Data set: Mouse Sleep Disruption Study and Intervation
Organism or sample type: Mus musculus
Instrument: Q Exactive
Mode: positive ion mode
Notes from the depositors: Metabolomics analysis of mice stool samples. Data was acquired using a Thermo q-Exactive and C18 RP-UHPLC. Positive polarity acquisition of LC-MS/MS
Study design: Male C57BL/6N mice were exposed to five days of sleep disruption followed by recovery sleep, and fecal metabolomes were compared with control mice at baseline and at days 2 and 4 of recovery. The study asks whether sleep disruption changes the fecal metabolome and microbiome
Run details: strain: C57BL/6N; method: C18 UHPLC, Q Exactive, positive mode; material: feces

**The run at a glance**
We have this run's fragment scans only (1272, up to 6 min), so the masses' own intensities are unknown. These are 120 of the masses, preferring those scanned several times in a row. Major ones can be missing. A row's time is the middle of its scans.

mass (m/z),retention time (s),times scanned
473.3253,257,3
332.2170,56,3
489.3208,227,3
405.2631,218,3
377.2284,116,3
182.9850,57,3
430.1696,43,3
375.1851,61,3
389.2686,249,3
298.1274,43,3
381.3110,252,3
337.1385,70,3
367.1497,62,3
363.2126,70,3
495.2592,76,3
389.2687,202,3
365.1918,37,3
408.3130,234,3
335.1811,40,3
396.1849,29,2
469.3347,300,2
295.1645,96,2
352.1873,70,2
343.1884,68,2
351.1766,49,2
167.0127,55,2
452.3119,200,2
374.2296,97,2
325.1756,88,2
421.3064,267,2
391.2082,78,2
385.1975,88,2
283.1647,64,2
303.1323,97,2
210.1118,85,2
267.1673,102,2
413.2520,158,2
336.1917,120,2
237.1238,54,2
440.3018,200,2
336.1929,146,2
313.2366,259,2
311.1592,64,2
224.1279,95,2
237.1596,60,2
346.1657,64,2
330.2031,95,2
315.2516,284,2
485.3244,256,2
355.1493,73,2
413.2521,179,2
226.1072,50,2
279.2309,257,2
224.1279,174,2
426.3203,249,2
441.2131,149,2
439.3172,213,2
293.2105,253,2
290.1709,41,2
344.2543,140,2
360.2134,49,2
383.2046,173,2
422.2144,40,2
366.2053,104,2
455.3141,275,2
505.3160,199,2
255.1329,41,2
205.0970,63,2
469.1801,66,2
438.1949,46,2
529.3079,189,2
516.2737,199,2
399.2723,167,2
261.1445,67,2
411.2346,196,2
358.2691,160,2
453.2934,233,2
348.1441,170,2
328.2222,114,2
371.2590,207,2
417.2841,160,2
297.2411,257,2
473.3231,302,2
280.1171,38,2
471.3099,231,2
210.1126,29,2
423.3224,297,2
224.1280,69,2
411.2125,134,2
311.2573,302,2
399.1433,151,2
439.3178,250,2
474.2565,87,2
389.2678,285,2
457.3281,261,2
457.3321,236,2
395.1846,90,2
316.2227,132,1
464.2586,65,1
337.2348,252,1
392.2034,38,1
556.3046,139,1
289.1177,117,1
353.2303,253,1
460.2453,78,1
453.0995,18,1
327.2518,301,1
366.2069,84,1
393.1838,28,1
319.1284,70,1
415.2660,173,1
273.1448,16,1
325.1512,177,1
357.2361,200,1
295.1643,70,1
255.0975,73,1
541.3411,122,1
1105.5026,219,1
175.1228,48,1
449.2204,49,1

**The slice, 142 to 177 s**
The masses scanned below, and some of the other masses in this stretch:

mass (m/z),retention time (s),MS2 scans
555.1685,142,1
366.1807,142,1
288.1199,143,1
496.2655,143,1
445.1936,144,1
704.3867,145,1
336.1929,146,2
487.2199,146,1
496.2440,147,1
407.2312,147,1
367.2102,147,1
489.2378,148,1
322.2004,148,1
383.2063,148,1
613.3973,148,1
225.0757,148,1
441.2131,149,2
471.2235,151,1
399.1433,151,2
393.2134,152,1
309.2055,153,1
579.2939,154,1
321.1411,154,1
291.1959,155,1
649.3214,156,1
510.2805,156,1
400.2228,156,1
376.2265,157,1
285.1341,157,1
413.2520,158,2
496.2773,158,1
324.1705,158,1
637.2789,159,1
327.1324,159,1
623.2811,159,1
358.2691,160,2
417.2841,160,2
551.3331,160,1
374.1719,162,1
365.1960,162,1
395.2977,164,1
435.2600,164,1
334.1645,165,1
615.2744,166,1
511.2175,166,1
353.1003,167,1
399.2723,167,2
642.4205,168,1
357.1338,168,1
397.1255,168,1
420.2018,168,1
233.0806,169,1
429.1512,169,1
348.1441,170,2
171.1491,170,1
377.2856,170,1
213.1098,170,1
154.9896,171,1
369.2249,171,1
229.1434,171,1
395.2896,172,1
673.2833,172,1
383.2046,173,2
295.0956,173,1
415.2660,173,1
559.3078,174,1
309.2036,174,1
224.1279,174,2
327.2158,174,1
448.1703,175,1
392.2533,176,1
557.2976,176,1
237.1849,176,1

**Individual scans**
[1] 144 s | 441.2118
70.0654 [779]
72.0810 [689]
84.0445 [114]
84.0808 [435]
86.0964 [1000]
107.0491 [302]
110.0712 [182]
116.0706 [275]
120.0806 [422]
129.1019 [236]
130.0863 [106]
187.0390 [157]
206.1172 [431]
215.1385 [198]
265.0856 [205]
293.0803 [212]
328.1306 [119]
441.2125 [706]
Tentative composition C23H29N4O5+. Estimated probability 0.52.
Annotated peaks:
  441.2125 = precursor
  293.0803 = C18H13O4+
  265.0856 = C17H13O3+
  215.1385 = C10H19N2O3+
  206.1172 = C12H16NO2+
  187.0390 = C11H7O3+
  130.0863 = C6H12NO2+
  129.1019 = C6H13N2O+
  116.0706 = C5H10NO2+
  110.0712 = C5H8N3+
  107.0491 = C7H7O+
  86.0964 = C5H12N+
  84.0808 = C5H10N+
  84.0445 = C4H6NO+
  72.0810 = C4H10N+
  70.0654 = C4H8N+

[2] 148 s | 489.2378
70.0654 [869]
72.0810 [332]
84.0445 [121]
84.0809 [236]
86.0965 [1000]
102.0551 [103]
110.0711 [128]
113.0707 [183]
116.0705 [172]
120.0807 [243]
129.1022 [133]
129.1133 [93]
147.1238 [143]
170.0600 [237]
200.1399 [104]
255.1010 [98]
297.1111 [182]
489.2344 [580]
Fragments with one fitting formula: 147.1238 C5H15N4O+, 116.0705 C5H10NO2+, 113.0707 C5H9N2O+, 102.0551 C4H8NO2+, 86.0965 C5H12N+, 84.0809 C5H10N+, 84.0445 C4H6NO+, 72.0810 C4H10N+, 70.0654 C4H8N+. Possible markers: 86.0965 (leucine or isoleucine immonium), 84.0809 (lysine or pipecolate immonium), 70.0654 (proline immonium). Formula candidates: C21H37N4O7S+ 0.17.

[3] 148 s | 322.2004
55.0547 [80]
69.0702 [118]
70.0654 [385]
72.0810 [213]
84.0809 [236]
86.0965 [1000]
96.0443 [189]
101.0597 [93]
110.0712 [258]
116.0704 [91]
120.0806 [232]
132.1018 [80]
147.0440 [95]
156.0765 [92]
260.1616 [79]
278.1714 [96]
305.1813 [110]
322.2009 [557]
Tentative composition C18H28NO4+. A better scan would help confirm this. Estimated probability 0.69.
Annotated peaks:
  322.2009 = precursor
  147.0440 = C9H7O2+
  132.1018 = C6H14NO2+
  116.0704 = C5H10NO2+
  101.0597 = C5H9O2+
  96.0443 = C5H6NO+
  86.0965 = C5H12N+
  84.0809 = C5H10N+
  72.0810 = C4H10N+
  70.0654 = C4H8N+
  69.0702 = C5H9+
  55.0547 = C4H7+

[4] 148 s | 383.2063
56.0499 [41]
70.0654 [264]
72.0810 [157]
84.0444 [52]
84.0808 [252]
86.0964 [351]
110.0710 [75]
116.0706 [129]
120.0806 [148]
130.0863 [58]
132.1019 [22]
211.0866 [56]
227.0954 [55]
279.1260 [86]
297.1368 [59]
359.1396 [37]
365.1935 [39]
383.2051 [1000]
Fragments with one fitting formula: 116.0706 C5H10NO2+, 86.0964 C5H12N+, 84.0808 C5H10N+, 84.0444 C4H6NO+, 72.0810 C4H10N+, 70.0654 C4H8N+, 56.0499 C3H6N+. Possible markers: 86.0964 (leucine or isoleucine immonium), 84.0808 (lysine or pipecolate immonium), 70.0654 (proline immonium). Formula candidates: C21H27N4O3+ 0.40.

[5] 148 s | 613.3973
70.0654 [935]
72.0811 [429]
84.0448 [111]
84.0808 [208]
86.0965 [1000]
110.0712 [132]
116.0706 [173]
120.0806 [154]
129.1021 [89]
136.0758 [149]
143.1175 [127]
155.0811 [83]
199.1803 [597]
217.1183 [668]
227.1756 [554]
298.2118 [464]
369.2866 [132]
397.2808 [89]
Fragments with one fitting formula: 116.0706 C5H10NO2+, 86.0965 C5H12N+, 84.0808 C5H10N+, 84.0448 C4H6NO+, 72.0811 C4H10N+, 70.0654 C4H8N+. Possible markers: 86.0965 (leucine or isoleucine immonium), 84.0808 (lysine or pipecolate immonium), 70.0654 (proline immonium).

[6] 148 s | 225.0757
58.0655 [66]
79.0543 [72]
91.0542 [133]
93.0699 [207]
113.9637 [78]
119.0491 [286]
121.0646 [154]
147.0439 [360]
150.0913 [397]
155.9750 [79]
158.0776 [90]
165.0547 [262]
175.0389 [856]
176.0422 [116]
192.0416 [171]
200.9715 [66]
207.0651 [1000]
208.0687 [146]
[M+H]+ of C11H12O5; probably Sinapic acid, COc1cc(C=CC(=O)O)cc(OC)c1O or a near isomer. Estimated probability 0.83.
Ranked candidates for C11H12O5 [M+H]+:
  Sinapic acid, COc1cc(C=CC(=O)O)cc(OC)c1O 45%
  none of these 55%
Annotated peaks:
  207.0651 = C11H11O4+
  192.0416 = C10H8O4+•
  175.0389 = C10H7O3+
  165.0547 = C9H9O3+
  147.0439 = C9H7O2+
  121.0646 = C8H9O+
  119.0491 = C8H7O+
  93.0699 = C7H9+
  91.0542 = C7H7+
  79.0543 = C6H7+

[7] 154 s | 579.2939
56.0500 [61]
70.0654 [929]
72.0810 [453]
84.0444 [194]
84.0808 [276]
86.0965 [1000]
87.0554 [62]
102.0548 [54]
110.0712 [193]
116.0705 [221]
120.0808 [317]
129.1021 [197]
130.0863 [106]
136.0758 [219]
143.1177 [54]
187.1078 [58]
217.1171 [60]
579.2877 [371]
Fragments with one fitting formula: 116.0705 C5H10NO2+, 102.0548 C4H8NO2+, 87.0554 C3H7N2O+, 86.0965 C5H12N+, 84.0808 C5H10N+, 84.0444 C4H6NO+, 72.0810 C4H10N+, 70.0654 C4H8N+, 56.0500 C3H6N+. Possible markers: 86.0965 (leucine or isoleucine immonium), 84.0808 (lysine or pipecolate immonium), 84.0444 (glutamate or glutamine fragment).

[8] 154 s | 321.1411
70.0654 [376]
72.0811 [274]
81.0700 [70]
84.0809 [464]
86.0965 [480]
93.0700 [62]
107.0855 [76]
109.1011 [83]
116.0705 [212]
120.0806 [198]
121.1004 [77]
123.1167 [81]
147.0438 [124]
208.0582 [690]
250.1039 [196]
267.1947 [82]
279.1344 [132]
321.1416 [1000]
Ion C14H22N2NaO5+, likely [M+Na]+ of C14H22N2O5; structure open. Another ion of the same compound would help confirm this. Estimated probability 0.79.
Annotated peaks:
  321.1416 = precursor
  279.1344 = C14H19N2O4+
  250.1039 = C11H17NNaO4+
  208.0582 = C8H11NNaO4+
  147.0438 = C9H7O2+
  123.1167 = C9H15+
  121.1004 = C9H13+
  116.0705 = C5H10NO2+
  109.1011 = C8H13+
  107.0855 = C8H11+
  93.0700 = C7H9+
  86.0965 = C5H12N+
  84.0809 = C5H10N+
  81.0700 = C6H9+
  72.0811 = C4H10N+
  70.0654 = C4H8N+

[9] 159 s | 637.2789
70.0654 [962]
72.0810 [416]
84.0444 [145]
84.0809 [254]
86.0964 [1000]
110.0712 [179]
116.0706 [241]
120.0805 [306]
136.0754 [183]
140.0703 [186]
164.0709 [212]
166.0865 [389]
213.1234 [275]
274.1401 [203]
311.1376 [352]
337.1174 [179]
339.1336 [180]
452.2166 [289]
Tentative composition C28H41N6O11+. This spectrum alone may not be enough to confirm it. Estimated probability 0.60.
Annotated peaks:
  311.1376 = C18H19N2O3+
  274.1401 = C11H20N3O5+
  213.1234 = C10H17N2O3+
  166.0865 = C9H12NO2+
  164.0709 = C9H10NO2+
  140.0703 = C7H10NO2+
  136.0754 = C8H10NO+
  116.0706 = C5H10NO2+
  110.0712 = C5H8N3+
  86.0964 = C5H12N+
  84.0809 = C5H10N+
  84.0444 = C4H6NO+
  72.0810 = C4H10N+
  70.0654 = C4H8N+

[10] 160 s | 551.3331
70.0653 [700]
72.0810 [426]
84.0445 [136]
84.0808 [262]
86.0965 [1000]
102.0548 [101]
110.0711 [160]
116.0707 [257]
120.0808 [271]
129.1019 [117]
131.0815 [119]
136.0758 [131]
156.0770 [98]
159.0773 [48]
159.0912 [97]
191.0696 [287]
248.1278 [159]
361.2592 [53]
Fragments with one fitting formula: 159.0912 C10H11N2+, 116.0707 C5H10NO2+, 102.0548 C4H8NO2+, 86.0965 C5H12N+, 84.0808 C5H10N+, 84.0445 C4H6NO+, 72.0810 C4H10N+, 70.0653 C4H8N+. Possible markers: 86.0965 (leucine or isoleucine immonium), 84.0808 (lysine or pipecolate immonium), 70.0653 (proline immonium). Formula candidates: C29H47N2O8+ 0.15.

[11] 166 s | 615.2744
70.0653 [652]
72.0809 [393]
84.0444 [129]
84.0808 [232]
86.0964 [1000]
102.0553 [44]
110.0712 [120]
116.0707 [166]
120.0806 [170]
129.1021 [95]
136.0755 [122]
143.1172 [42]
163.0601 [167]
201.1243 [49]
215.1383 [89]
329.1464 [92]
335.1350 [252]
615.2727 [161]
Fragments with one fitting formula: 116.0707 C5H10NO2+, 86.0964 C5H12N+, 84.0808 C5H10N+, 84.0444 C4H6NO+, 72.0809 C4H10N+, 70.0653 C4H8N+. Possible markers: 86.0964 (leucine or isoleucine immonium), 84.0808 (lysine or pipecolate immonium), 70.0653 (proline immonium).

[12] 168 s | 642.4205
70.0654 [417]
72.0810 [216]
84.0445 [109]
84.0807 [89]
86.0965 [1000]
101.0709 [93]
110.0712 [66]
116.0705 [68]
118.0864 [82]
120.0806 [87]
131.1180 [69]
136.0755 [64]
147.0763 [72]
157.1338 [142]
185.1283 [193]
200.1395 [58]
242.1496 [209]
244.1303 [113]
Ion C30H56N7O8+, likely [M+H]+ of C30H55N7O8; structure open. Estimated probability 0.95.
Annotated peaks:
  242.1496 = C11H20N3O3+
  200.1395 = C9H18N3O2+
  185.1283 = C9H17N2O2+
  157.1338 = C8H17N2O+
  147.0763 = C5H11N2O3+
  136.0755 = C8H10NO+
  131.1180 = C6H15N2O+
  118.0864 = C5H12NO2+
  116.0705 = C5H10NO2+
  110.0712 = C5H8N3+
  101.0709 = C4H9N2O+
  86.0965 = C5H12N+
  84.0807 = C5H10N+
  84.0445 = C4H6NO+
  72.0810 = C4H10N+
  70.0654 = C4H8N+

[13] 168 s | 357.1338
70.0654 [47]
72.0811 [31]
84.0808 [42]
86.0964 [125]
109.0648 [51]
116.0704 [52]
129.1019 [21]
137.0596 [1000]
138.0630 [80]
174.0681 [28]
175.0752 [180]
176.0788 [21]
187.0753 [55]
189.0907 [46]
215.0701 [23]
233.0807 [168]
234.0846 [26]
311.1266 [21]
Fragments with one fitting formula: 116.0704 C5H10NO2+, 86.0964 C5H12N+.

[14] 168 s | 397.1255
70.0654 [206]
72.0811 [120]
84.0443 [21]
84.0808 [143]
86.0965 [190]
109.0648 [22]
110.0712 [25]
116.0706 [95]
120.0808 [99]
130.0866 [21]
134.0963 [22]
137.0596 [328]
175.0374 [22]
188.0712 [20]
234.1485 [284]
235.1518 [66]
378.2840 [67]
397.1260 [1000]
Fragments with one fitting formula: 134.0963 C9H12N+, 116.0706 C5H10NO2+, 86.0965 C5H12N+, 84.0808 C5H10N+, 84.0443 C4H6NO+, 72.0811 C4H10N+, 70.0654 C4H8N+. Possible markers: 86.0965 (leucine or isoleucine immonium), 84.0808 (lysine or pipecolate immonium), 70.0654 (proline immonium).

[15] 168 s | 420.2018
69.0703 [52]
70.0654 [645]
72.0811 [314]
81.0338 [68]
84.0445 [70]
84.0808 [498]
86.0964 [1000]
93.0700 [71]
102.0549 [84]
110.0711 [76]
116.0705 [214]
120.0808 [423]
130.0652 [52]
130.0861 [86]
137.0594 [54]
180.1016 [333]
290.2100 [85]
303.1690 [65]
Formula candidates: C22H30NO7+ 0.52. Assuming C22H30NO7+: assigned product ions: 290.2100 C18H28NO2+, 180.1016 C10H14NO2+, 137.0594 C8H9O2+, 93.0700 C7H9+, 81.0338 C5H5O+, 69.0703 C5H9+.

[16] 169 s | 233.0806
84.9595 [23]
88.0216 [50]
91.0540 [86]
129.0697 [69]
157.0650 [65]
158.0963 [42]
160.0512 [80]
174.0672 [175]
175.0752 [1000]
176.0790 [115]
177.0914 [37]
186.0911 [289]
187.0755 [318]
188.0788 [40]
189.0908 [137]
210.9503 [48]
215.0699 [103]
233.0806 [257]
Composition C13H13O4+; not identified further. Estimated probability 1.00.
Annotated peaks:
  233.0806 = precursor
  215.0699 = C13H11O3+
  189.0908 = C12H13O2+
  187.0755 = C12H11O2+
  175.0752 = C11H11O2+
  174.0672 = C11H10O2+•
  157.0650 = C11H9O+
  129.0697 = C10H9+
  91.0540 = C7H7+

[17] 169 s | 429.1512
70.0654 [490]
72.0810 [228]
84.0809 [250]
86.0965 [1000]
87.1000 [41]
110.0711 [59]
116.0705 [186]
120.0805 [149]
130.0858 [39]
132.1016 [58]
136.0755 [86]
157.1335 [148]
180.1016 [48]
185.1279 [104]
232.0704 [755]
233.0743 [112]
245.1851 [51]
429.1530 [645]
Fragments with one fitting formula: 116.0705 C5H10NO2+, 86.0965 C5H12N+, 84.0809 C5H10N+, 72.0810 C4H10N+, 70.0654 C4H8N+. Possible markers: 86.0965 (leucine or isoleucine immonium), 84.0809 (lysine or pipecolate immonium), 70.0654 (proline immonium). Formula candidates: C18H25N2O10+ 0.12.

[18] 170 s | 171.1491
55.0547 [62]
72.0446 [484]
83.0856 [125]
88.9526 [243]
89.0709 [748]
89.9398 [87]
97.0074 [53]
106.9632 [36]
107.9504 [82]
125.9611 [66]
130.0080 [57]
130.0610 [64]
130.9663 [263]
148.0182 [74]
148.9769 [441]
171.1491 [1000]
[M+H]+ of C9H18N2O; best candidate, uncertain: 3-Cyclohexyl-1,1-dimethylurea, CN(C)C(=O)NC1CCCCC1. Estimated probability 0.59.
Ranked candidates for C9H18N2O [M+H]+:
  3-Cyclohexyl-1,1-dimethylurea, CN(C)C(=O)NC1CCCCC1 59%
  none of these 41%
Annotated peaks:
  171.1491 = precursor
  89.0709 = C3H9N2O+
  83.0856 = C6H11+
  72.0446 = C3H6NO+
  55.0547 = C4H7+

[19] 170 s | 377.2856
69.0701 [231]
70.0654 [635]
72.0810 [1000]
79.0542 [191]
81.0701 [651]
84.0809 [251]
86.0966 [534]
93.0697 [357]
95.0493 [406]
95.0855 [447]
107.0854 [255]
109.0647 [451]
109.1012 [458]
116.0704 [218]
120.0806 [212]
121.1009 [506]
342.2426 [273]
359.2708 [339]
Fragments with one fitting formula: 121.1009 C9H13+, 116.0704 C5H10NO2+, 109.1012 C8H13+, 107.0854 C8H11+, 95.0855 C7H11+, 93.0697 C7H9+, 86.0966 C5H12N+, 84.0809 C5H10N+, 81.0701 C6H9+, 79.0542 C6H7+, 72.0810 C4H10N+, 70.0654 C4H8N+, 69.0701 C5H9+. Possible markers: 86.0966 (leucine or isoleucine immonium), 84.0809 (lysine or pipecolate immonium), 70.0654 (proline immonium).

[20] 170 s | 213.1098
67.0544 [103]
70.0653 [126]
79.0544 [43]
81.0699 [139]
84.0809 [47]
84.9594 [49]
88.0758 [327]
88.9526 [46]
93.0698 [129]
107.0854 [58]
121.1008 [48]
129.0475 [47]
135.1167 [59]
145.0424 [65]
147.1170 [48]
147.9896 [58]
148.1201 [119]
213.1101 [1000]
Fragments with one fitting formula: 121.1008 C9H13+, 88.0758 C4H10NO+, 84.0809 C5H10N+, 70.0653 C4H8N+. Possible markers: 70.0653 (proline immonium).

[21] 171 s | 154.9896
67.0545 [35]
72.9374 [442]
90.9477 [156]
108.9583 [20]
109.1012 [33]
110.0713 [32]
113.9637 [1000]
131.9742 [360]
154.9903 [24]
Likely inorganic or metal-containing ion. Estimated probability 0.80.

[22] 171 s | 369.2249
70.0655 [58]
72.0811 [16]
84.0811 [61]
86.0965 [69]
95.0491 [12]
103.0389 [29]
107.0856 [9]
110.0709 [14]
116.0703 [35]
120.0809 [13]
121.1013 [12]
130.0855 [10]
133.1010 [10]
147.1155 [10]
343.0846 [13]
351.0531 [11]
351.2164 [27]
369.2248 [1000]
Mass differences fit H2O to 351.2164. Fragments with one fitting formula: 133.1010 C10H13+, 121.1013 C9H13+, 116.0703 C5H10NO2+, 107.0856 C8H11+, 103.0389 C4H7O3+, 86.0965 C5H12N+, 84.0811 C5H10N+, 72.0811 C4H10N+, 70.0655 C4H8N+. Possible markers: 86.0965 (leucine or isoleucine immonium), 84.0811 (lysine or pipecolate immonium), 70.0655 (proline immonium).

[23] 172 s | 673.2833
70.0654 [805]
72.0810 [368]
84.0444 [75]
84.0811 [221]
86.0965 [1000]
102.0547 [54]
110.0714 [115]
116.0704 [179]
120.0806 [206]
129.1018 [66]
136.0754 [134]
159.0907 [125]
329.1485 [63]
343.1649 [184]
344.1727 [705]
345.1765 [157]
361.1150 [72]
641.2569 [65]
Tentative composition C34H42N4NaO9+. A better scan would help confirm this. Estimated probability 0.72.
Annotated peaks:
  641.2569 = C33H38N4NaO8+
  344.1727 = C20H23N3NaO+
  159.0907 = C10H11N2+
  136.0754 = C8H10NO+
  129.1018 = C6H13N2O+
  116.0704 = C5H10NO2+
  110.0714 = C5H8N3+
  102.0547 = C4H8NO2+
  86.0965 = C5H12N+
  84.0811 = C5H10N+
  84.0444 = C4H6NO+
  72.0810 = C4H10N+
  70.0654 = C4H8N+

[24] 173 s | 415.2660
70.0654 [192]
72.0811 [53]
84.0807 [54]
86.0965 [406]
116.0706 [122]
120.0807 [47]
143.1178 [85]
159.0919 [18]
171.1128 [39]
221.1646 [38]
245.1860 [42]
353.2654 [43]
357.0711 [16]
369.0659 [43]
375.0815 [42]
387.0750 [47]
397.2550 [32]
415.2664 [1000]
Fragments with one fitting formula: 116.0706 C5H10NO2+, 86.0965 C5H12N+, 84.0807 C5H10N+, 72.0811 C4H10N+, 70.0654 C4H8N+. Possible markers: 86.0965 (leucine or isoleucine immonium), 70.0654 (proline immonium).

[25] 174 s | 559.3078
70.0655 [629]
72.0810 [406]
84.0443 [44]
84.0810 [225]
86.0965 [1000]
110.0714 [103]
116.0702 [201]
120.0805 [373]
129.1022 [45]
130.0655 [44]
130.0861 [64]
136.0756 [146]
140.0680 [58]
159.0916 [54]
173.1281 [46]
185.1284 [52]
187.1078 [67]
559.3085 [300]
Tentative composition C24H43N6O9+. This spectrum alone may not be enough to confirm it. Estimated probability 0.52.
Annotated peaks:
  559.3085 = precursor
  187.1078 = C8H15N2O3+
  185.1284 = C9H17N2O2+
  173.1281 = C8H17N2O2+
  159.0916 = C10H11N2+
  136.0756 = C8H10NO+
  130.0861 = C6H12NO2+
  130.0655 = C9H8N+
  129.1022 = C6H13N2O+
  116.0702 = C5H10NO2+
  110.0714 = C5H8N3+
  86.0965 = C5H12N+
  84.0810 = C5H10N+
  84.0443 = C4H6NO+
  72.0810 = C4H10N+
  70.0655 = C4H8N+

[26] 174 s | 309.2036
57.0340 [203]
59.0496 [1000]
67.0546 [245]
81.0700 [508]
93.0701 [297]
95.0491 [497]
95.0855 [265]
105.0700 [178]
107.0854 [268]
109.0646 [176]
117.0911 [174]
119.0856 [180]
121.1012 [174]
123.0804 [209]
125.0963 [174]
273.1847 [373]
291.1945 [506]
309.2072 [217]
Mass differences fit H2O to 291.1945. Fragments with one fitting formula: 107.0854 C8H11+, 105.0700 C8H9+, 95.0855 C7H11+, 93.0701 C7H9+, 81.0700 C6H9+, 67.0546 C5H7+, 59.0496 C3H7O+, 57.0340 C3H5O+.

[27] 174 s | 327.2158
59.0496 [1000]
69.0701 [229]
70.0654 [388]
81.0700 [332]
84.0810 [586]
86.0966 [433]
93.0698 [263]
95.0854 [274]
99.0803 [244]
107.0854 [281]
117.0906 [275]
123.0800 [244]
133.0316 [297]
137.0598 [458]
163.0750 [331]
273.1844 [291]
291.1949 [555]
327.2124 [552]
Mass differences fit 2 H2O to 291.1949, 3 H2O to 273.1844. Fragments with one fitting formula: 107.0854 C8H11+, 95.0854 C7H11+, 93.0698 C7H9+, 86.0966 C5H12N+, 84.0810 C5H10N+, 81.0700 C6H9+, 70.0654 C4H8N+, 69.0701 C5H9+, 59.0496 C3H7O+. Possible markers: 86.0966 (leucine or isoleucine immonium), 84.0810 (lysine or pipecolate immonium), 70.0654 (proline immonium).

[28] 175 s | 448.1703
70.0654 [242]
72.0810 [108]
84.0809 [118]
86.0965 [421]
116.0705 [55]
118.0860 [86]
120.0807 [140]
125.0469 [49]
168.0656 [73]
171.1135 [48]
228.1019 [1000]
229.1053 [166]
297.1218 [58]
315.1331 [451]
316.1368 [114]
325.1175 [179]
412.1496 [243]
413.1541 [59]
Mass differences fit 2 H2O to 412.1496. Fragments with one fitting formula: 118.0860 C5H12NO2+, 116.0705 C5H10NO2+, 86.0965 C5H12N+, 84.0809 C5H10N+, 72.0810 C4H10N+, 70.0654 C4H8N+. Possible markers: 86.0965 (leucine or isoleucine immonium), 70.0654 (proline immonium). Formula candidates: C21H26N3O8+ 0.31.

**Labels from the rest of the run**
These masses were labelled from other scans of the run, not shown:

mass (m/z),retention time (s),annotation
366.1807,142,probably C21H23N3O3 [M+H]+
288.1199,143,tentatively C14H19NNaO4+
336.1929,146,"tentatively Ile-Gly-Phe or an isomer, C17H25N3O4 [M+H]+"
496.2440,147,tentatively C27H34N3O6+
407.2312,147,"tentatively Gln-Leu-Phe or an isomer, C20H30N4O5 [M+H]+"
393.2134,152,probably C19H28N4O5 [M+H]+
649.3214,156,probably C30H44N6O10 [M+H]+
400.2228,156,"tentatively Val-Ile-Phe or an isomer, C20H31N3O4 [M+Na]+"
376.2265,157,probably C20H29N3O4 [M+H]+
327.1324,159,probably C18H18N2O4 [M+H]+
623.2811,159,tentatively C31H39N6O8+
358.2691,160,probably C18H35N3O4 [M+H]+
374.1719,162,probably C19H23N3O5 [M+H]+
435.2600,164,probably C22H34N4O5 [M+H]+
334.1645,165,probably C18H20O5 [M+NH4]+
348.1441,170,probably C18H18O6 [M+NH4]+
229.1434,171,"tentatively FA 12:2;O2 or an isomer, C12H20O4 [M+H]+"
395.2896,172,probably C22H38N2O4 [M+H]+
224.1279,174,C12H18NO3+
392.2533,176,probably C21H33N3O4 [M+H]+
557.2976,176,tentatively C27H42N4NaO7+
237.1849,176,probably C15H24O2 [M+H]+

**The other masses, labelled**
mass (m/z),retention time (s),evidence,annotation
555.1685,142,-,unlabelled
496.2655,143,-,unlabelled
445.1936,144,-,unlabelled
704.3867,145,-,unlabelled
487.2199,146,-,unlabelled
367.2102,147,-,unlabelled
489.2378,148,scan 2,unlabelled
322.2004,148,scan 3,tentatively C18H28NO4+
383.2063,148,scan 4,unlabelled
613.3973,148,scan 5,unlabelled
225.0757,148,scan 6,"likely Sinapic acid or an isomer, C11H12O5 [M+H]+"
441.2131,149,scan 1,tentatively C23H29N4O5+
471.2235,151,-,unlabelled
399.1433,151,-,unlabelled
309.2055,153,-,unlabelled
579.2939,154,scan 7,unlabelled
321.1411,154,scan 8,probably C14H22N2O5 [M+Na]+
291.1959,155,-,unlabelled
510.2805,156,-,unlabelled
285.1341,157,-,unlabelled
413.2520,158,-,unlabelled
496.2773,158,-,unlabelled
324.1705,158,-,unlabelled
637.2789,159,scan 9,tentatively C28H41N6O11+
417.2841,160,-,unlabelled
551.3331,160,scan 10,unlabelled
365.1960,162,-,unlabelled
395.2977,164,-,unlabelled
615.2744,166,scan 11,unlabelled
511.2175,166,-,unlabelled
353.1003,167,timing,probably [M+Na]+ of the molecule that gives 348.1441 (C18H18O6)
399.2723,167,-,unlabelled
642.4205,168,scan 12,probably C30H55N7O8 [M+H]+
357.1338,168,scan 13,unlabelled
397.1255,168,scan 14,unlabelled
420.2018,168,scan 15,unlabelled
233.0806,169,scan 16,C13H13O4+
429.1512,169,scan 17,unlabelled
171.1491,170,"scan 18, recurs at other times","tentatively 3-Cyclohexyl-1,1-dimethylurea, C9H18N2O [M+H]+ (perhaps background, or a peak's tail)"
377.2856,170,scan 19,unlabelled
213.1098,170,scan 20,unlabelled
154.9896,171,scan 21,probably an inorganic or metal-containing ion
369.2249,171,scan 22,unlabelled
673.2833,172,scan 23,tentatively C34H42N4NaO9+
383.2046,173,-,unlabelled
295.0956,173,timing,probably [M+H-2H2O]+ of the molecule that gives 348.1441 (C18H18O6)
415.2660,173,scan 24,unlabelled
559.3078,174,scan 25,tentatively C24H43N6O9+
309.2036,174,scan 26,unlabelled
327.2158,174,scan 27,unlabelled
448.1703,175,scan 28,unlabelled

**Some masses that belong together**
- At 170 s, 3 masses probably come from one molecule, C18H18O6: 348.1441 [M+NH4]+, 353.1003 [M+Na]+ and 295.0956 [M+H-2H2O]+.